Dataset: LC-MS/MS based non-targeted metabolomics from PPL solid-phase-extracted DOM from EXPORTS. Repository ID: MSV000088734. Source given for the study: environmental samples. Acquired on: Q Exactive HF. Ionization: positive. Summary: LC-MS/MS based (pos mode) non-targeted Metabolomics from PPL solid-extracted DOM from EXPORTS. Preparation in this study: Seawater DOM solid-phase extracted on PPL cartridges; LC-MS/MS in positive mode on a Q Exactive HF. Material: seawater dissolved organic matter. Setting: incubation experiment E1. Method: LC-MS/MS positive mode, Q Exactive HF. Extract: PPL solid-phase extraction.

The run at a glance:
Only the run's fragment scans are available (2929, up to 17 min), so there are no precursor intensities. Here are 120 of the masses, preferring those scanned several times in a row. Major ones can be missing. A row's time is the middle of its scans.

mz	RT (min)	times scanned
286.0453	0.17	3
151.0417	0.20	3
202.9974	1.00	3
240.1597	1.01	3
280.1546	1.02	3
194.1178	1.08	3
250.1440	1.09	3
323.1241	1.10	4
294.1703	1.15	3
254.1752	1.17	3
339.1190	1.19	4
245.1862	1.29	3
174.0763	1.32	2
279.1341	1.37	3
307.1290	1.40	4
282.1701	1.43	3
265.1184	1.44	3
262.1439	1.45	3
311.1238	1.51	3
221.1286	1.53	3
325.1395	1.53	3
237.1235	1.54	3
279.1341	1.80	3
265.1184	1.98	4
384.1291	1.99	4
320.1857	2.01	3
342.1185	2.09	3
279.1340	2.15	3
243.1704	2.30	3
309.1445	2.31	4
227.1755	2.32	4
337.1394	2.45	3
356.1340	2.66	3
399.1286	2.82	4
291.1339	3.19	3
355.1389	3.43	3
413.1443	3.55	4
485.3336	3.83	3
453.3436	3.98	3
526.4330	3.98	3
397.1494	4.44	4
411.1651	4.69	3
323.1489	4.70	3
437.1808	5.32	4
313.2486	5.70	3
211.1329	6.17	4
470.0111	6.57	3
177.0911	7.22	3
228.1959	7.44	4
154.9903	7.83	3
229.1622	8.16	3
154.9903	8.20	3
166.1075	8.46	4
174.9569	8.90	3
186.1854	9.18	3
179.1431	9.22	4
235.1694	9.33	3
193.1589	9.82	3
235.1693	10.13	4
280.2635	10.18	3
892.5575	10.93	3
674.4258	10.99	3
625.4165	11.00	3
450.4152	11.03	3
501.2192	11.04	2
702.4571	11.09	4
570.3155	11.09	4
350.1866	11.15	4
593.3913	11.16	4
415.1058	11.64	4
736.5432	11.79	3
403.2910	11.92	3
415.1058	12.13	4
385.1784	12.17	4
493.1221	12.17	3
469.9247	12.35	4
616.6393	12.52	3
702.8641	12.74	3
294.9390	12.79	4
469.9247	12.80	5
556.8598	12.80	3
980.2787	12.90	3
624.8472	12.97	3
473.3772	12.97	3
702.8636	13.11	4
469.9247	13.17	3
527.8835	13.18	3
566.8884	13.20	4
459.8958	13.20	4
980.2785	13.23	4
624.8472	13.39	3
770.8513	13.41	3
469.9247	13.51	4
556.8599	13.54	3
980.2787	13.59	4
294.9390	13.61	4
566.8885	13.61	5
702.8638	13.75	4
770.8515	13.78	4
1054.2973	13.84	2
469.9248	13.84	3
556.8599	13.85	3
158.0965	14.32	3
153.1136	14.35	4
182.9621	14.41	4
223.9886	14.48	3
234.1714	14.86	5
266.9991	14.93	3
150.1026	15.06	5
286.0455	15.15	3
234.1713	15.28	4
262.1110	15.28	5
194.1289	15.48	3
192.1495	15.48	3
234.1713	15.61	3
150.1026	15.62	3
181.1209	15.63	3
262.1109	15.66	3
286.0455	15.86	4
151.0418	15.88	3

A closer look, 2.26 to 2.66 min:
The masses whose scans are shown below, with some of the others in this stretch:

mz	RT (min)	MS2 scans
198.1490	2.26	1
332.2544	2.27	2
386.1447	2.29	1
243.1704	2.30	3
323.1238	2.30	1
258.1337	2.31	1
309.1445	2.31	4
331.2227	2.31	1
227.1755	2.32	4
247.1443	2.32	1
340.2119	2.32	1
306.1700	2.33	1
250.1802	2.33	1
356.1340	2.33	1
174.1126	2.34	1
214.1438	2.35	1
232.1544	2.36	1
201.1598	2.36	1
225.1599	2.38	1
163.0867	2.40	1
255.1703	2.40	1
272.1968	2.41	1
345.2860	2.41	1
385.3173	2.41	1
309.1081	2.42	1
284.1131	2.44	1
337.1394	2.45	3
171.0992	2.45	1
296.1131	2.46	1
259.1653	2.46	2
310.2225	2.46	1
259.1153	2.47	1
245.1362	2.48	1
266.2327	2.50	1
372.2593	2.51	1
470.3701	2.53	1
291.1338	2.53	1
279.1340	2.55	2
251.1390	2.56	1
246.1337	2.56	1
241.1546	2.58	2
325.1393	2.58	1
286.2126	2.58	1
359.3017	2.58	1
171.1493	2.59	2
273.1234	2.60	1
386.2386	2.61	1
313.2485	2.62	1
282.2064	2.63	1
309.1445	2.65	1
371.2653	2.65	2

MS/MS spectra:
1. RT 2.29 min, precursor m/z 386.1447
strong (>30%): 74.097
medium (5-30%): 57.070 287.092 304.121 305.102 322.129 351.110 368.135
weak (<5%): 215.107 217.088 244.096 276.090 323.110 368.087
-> Tentative composition C17H24NO9+. Another ion of the same compound would help confirm this.
Annotated peaks: 368.135 C17H22NO8+ (H2O lost); 322.129 C16H20NO6+ (CH2O2 + H2O lost); 305.102 C16H17O6+; 287.092 C16H15O5+; 215.107 C14H15O2+; 74.097 C4H12N+; 57.070 C4H9+

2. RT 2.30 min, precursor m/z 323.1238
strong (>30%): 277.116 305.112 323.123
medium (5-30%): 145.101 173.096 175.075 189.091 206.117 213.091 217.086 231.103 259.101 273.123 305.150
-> Tentative composition C15H19N2O6+. This scan alone may not settle the call.
Annotated peaks: 323.123 precursor; 231.103 C14H15O3+ (CH4N2O3 lost); 217.086 C13H13O3+; 213.091 C14H13O2+; 206.117 C12H16NO2+; 189.091 C12H13O2+; 175.075 C11H11O2+; 173.096 C12H13O+; 145.101 C11H13+

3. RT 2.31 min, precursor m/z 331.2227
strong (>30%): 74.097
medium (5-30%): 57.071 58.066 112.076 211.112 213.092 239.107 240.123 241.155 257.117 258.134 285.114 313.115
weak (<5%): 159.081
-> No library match. No formula scored well. Low-mass fragments fit 112.076 C6H10NO+, 74.097 C4H12N+.

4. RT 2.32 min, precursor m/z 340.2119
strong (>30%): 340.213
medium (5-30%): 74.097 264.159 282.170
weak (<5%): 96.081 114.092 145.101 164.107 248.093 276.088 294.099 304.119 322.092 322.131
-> Tentative composition C18H30NO5+.
Annotated peaks: 340.213 precursor; 282.170 C15H24NO4+ (C3H6O lost); 264.159 C15H22NO3+ (C3H8O2 lost); 164.107 C10H14NO+; 145.101 C11H13+; 114.092 C6H12NO+; 96.081 C6H10N+; 74.097 C4H12N+

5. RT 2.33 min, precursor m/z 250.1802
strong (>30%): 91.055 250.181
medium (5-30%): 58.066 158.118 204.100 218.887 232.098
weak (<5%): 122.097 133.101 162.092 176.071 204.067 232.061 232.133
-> C15H24NO2+; most likely C15H24NO2 as [M]+. No structure assigned.
Annotated peaks: 250.181 precursor; 162.092 C10H12NO+ (C5H12O lost); 158.118 C8H16NO2+ (C7H8 lost); 133.101 C10H13+; 122.097 C8H12N+; 91.055 C7H7+; 58.066 C3H8N+
Chance of each structure: C[N+](C)(CCCCCC(=O)O)Cc1ccccc1 as [M]+ (in silico): 0.21; 8-(benzylamino)octanoic acid, O=C(O)CCCCCCCNCc1ccccc1 as [M+H]+: 0.03; none of these: 0.76

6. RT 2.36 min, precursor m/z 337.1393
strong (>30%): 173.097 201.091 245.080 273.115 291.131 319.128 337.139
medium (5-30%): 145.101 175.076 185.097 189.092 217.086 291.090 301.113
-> Tentative composition C16H21N2O6+.
Annotated peaks: 337.139 precursor; 217.086 C13H13O3+; 201.091 C13H13O2+; 189.092 C12H13O2+; 185.097 C13H13O+; 175.076 C11H11O2+; 173.097 C12H13O+; 145.101 C11H13+

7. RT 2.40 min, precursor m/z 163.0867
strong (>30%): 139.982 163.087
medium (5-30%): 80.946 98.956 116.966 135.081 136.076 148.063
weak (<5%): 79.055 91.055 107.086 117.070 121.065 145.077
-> Tentative composition C9H11N2O+. Much of the strong signal is not assigned to this ion.

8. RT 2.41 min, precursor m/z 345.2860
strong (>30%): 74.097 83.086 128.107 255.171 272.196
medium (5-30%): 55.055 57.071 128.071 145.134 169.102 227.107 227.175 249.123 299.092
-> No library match. Ranked ion formulas (unconfirmed): C17H37N4O3+ 0.15. Low-mass fragments fit 145.134 C7H17N2O+, 128.107 C7H14NO+, 128.071 C6H10NO2+, 83.086 C6H11+, 74.097 C4H12N+.

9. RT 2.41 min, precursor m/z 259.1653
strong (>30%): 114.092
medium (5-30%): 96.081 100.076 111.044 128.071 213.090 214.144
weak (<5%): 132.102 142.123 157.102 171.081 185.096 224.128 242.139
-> C12H23N2O4+; most likely C12H22N2O4 as [M+H]+. No structure assigned.
Annotated peaks: 214.144 C11H20NO3+ (CH3NO lost); 128.071 C6H10NO2+; 114.092 C6H12NO+; 111.044 C6H7O2+; 100.076 C5H10NO+; 96.081 C6H10N+

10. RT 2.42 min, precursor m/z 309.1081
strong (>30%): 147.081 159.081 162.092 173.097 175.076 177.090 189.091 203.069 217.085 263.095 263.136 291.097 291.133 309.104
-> C14H17N2O6+; most likely C14H16N2O6 as [M+H]+. No structure assigned. This scan alone may not settle the call.
Annotated peaks: 189.091 C12H13O2+; 175.076 C11H11O2+; 173.097 C12H13O+; 162.092 C10H12NO+; 159.081 C11H11O+; 147.081 C10H11O+

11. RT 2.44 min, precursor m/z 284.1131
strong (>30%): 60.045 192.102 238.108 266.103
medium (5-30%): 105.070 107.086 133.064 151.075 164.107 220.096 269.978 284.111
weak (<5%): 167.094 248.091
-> C13H18NO6+; most likely C13H17NO6 as [M+H]+. No structure assigned.
Annotated peaks: 284.111 precursor; 266.103 C13H16NO5+ (H2O lost); 238.108 C12H16NO4+ (CH2O2 lost); 192.102 C11H14NO2+ (C2H4O4 lost); 164.107 C10H14NO+; 151.075 C9H11O2+; 133.064 C9H9O+; 107.086 C8H11+; 105.070 C8H9+; 60.045 C2H6NO+

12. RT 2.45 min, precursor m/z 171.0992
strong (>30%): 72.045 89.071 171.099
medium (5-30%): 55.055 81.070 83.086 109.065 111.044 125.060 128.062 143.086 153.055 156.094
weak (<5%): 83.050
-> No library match. No formula scored well. Low-mass fragments fit 125.060 C7H9O2+, 111.044 C6H7O2+.

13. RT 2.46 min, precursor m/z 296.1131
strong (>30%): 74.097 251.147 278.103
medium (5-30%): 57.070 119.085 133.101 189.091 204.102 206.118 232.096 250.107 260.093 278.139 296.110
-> C14H18NO6+; most likely C14H17NO6 as [M+H]+. No structure assigned.
Annotated peaks: 278.103 C14H16NO5+ (H2O lost); 260.093 C14H14NO4+ (2 H2O lost); 250.107 C13H16NO4+ (CH2O2 lost); 206.118 C12H16NO2+ (C2H2O4 lost); 204.102 C12H14NO2+ (C2H4O4 lost); 189.091 C12H13O2+; 133.101 C10H13+; 119.085 C9H11+; 74.097 C4H12N+; 57.070 C4H9+
Chance of each structure for C14H17NO6 [M+H]+: O=C(O)CCC(C(=O)O)N1C(=O)C2C3CCC(C3)C2C1=O: 0.10; none of these: 0.90

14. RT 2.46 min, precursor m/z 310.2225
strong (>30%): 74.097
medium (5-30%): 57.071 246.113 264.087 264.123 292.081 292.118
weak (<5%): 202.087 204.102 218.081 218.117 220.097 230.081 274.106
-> Tentative composition C14H32NO6+.
Annotated peaks: 74.097 C4H12N+; 57.071 C4H9+

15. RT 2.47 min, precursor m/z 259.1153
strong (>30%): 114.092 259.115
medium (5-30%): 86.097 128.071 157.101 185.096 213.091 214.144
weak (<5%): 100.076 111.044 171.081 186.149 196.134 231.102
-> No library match. No formula scored well. Low-mass fragments fit 128.071 C6H10NO2+, 114.092 C6H12NO+, 100.076 C5H10NO+, 86.097 C5H12N+. Commonly read as 86.097 (leucine or isoleucine immonium), though other structures fit.

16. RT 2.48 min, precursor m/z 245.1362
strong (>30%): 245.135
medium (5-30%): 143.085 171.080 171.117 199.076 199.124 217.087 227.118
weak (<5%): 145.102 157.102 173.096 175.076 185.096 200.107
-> Ion formula C10H22NaO5+; adduct and structure open. Another ion of the same compound would help confirm this.

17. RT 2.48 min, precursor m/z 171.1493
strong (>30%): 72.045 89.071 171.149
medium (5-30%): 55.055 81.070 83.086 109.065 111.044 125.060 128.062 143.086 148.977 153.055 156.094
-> Tentatively 3-Cyclohexyl-1,1-dimethylurea, CN(C)C(=O)NC1CCCCC1 (C9H18N2O, [M+H]+).
Annotated peaks: 171.149 precursor; 89.071 C3H9N2O+ (C6H10 lost); 83.086 C6H11+ (C3H8N2O lost); 81.070 C6H9+ (C3H10N2O lost); 72.045 C3H6NO+ (C6H13N lost); 55.055 C4H7+
Chance of each structure for C9H18N2O [M+H]+: 3-Cyclohexyl-1,1-dimethylurea, CN(C)C(=O)NC1CCCCC1: 0.62; none of these: 0.38

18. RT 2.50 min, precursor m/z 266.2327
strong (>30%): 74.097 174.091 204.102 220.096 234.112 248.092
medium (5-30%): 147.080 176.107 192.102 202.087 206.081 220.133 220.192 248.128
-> Tentative composition C13H32NO4+. This spectrum alone may not be enough to confirm it. Much of the strong signal is not assigned to this ion.

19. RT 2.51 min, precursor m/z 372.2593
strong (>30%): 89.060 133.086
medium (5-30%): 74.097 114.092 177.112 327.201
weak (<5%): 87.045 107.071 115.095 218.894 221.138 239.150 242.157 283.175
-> C16H38NO8+; most likely C16H34O8 as [M+NH4]+. No structure assigned.
Annotated peaks: 177.112 C8H17O4+; 133.086 C6H13O3+; 89.060 C4H9O2+

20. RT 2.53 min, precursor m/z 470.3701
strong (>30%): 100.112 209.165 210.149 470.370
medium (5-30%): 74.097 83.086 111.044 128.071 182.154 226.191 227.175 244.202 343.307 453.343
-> C24H48N5O4+; most likely C24H47N5O4 as [M+H]+. No structure assigned.
Annotated peaks: 470.370 precursor; 453.343 C24H45N4O4+ (NH3 lost); 343.307 C18H39N4O2+; 244.202 C12H26N3O2+; 227.175 C12H23N2O2+; 226.191 C12H24N3O+; 210.149 C12H20NO2+; 209.165 C12H21N2O+; 182.154 C11H20NO+; 128.071 C6H10NO2+; 111.044 C6H7O2+; 100.112 C6H14N+; 83.086 C6H11+; 74.097 C4H12N+

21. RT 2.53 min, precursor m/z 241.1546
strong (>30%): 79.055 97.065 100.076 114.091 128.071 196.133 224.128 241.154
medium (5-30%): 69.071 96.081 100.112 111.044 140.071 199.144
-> Ion formula C12H21N2O3+; adduct and structure open.
Annotated peaks: 241.154 precursor; 224.128 C12H18NO3+ (NH3 lost); 199.144 C10H19N2O2+ (C2H2O lost); 196.133 C11H18NO2+ (CH3NO lost); 140.071 C7H10NO2+; 128.071 C6H10NO2+; 114.091 C6H12NO+; 111.044 C6H7O2+; 100.112 C6H14N+; 100.076 C5H10NO+; 97.065 C6H9O+; 96.081 C6H10N+; 79.055 C6H7+; 69.071 C5H9+

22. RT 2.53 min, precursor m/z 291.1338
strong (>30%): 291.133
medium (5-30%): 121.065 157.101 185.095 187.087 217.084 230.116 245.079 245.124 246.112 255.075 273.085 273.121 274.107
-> Ion formula C15H19N2O4+; adduct and structure open.
Annotated peaks: 291.133 precursor; 274.107 C15H16NO4+ (NH3 lost); 246.112 C14H16NO3+ (CH3NO lost); 187.087 C11H11N2O+; 157.101 C12H13+; 121.065 C8H9O+

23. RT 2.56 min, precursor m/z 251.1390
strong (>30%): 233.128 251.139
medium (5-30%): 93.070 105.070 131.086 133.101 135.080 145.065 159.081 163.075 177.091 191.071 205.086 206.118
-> Ion formula C13H19N2O3+; adduct and structure open.
Annotated peaks: 251.139 precursor; 233.128 C13H17N2O2+ (H2O lost); 206.118 C12H16NO2+ (CH3NO lost); 205.086 C12H13O3+ (CH6N2 lost); 191.071 C11H11O3+ (C2H8N2 lost); 177.091 C11H13O2+ (C2H6N2O lost); 163.075 C10H11O2+ (C3H8N2O lost); 159.081 C11H11O+ (C2H8N2O2 lost); 145.065 C10H9O+; 135.080 C9H11O+; 133.101 C10H13+; 131.086 C10H11+; 105.070 C8H9+; 93.070 C7H9+

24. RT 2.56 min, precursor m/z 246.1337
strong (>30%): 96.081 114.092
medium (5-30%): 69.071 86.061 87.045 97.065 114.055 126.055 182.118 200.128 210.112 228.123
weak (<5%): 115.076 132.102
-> C11H20NO5+; most likely C11H19NO5 as [M+H]+. No structure assigned.
Annotated peaks: 228.123 C11H18NO4+ (H2O lost); 210.112 C11H16NO3+ (2 H2O lost); 200.128 C10H18NO3+ (CH2O2 lost); 182.118 C10H16NO2+ (CH2O2 + H2O lost); 126.055 C6H8NO2+; 115.076 C6H11O2+; 114.092 C6H12NO+; 114.055 C5H8NO2+; 97.065 C6H9O+; 96.081 C6H10N+; 87.045 C4H7O2+; 86.061 C4H8NO+; 69.071 C5H9+
Chance of each structure for C11H19NO5 [M+H]+: 6-(4-carboxybutanoylamino)hexanoic acid, O=C(O)CCCCCNC(=O)CCCC(=O)O (in silico): 0.19; none of these: 0.81

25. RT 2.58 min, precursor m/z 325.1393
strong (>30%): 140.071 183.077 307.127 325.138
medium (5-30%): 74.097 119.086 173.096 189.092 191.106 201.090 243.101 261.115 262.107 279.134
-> Tentative composition C15H21N2O6+. This scan alone may not settle the call.
Annotated peaks: 325.138 precursor; 279.134 C14H19N2O4+ (CH2O2 lost); 189.092 C12H13O2+; 183.077 C8H11N2O3+; 173.096 C12H13O+; 140.071 C7H10NO2+; 119.086 C9H11+; 74.097 C4H12N+

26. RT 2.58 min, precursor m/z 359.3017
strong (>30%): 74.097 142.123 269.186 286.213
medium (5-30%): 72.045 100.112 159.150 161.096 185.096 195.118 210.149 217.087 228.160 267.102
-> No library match. Ranked ion formulas (unconfirmed): C18H39N4O3+ 0.23. Low-mass fragments fit 159.150 C8H19N2O+, 142.123 C8H16NO+, 100.112 C6H14N+, 74.097 C4H12N+, 72.045 C3H6NO+.

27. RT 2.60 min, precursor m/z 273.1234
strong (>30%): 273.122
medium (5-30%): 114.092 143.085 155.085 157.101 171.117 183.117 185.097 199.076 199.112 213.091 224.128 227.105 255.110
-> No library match. No formula scored well. Low-mass fragments fit 157.101 C12H13+, 143.085 C11H11+, 114.092 C6H12NO+.

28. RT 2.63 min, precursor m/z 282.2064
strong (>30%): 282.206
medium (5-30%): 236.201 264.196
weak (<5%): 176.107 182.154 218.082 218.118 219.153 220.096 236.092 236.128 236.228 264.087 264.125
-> Ion formula C16H28NO3+; adduct and structure open.
Annotated peaks: 282.206 precursor; 264.196 C16H26NO2+ (H2O lost); 236.201 C15H26NO+ (CH2O2 lost); 182.154 C11H20NO+

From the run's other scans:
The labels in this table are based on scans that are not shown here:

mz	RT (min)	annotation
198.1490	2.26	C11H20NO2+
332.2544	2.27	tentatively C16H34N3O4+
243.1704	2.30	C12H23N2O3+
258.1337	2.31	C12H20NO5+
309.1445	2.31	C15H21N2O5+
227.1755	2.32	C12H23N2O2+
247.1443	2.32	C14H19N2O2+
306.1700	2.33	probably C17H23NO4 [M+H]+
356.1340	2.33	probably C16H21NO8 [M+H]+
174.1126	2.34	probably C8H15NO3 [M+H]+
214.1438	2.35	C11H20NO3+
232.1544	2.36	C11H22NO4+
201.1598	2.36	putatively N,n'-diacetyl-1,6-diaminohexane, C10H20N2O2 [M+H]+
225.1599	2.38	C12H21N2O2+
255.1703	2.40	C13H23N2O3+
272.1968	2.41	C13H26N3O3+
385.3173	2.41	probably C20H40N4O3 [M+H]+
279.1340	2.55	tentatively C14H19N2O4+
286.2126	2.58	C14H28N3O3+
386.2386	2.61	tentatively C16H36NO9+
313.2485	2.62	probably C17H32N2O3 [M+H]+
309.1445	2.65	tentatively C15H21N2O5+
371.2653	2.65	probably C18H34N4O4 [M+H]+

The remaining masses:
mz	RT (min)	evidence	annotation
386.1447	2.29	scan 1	tentatively C17H24NO9+
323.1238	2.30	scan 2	tentatively C15H19N2O6+
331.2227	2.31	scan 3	unknown
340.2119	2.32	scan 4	tentatively C18H30NO5+
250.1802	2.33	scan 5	probably C15H24NO2 [M]+
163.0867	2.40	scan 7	tentatively C9H11N2O+ (the spectrum may be mixed)
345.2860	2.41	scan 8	unknown
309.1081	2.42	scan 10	probably C14H16N2O6 [M+H]+
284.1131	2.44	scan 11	probably C13H17NO6 [M+H]+
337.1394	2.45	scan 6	tentatively C16H21N2O6+
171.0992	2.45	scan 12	unknown
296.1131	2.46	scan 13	probably C14H17NO6 [M+H]+
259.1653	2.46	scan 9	probably C12H22N2O4 [M+H]+
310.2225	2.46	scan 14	tentatively C14H32NO6+
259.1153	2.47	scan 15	unknown
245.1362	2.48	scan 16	probably C10H22NaO5+
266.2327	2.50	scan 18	tentatively C13H32NO4+ (the spectrum may be mixed)
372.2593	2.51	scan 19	probably C16H34O8 [M+NH4]+, in a PEG-type series, so probably a contaminant
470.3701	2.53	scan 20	probably C24H47N5O4 [M+H]+
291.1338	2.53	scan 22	C15H19N2O4+
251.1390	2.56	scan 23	C13H19N2O3+
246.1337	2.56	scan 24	probably C11H19NO5 [M+H]+
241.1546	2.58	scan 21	C12H21N2O3+
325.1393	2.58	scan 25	tentatively C15H21N2O6+
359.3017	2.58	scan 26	unknown
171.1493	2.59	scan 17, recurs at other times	tentatively 3-Cyclohexyl-1,1-dimethylurea, C9H18N2O [M+H]+ (perhaps background, or a peak's tail)
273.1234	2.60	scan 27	unknown
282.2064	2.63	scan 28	C16H28NO3+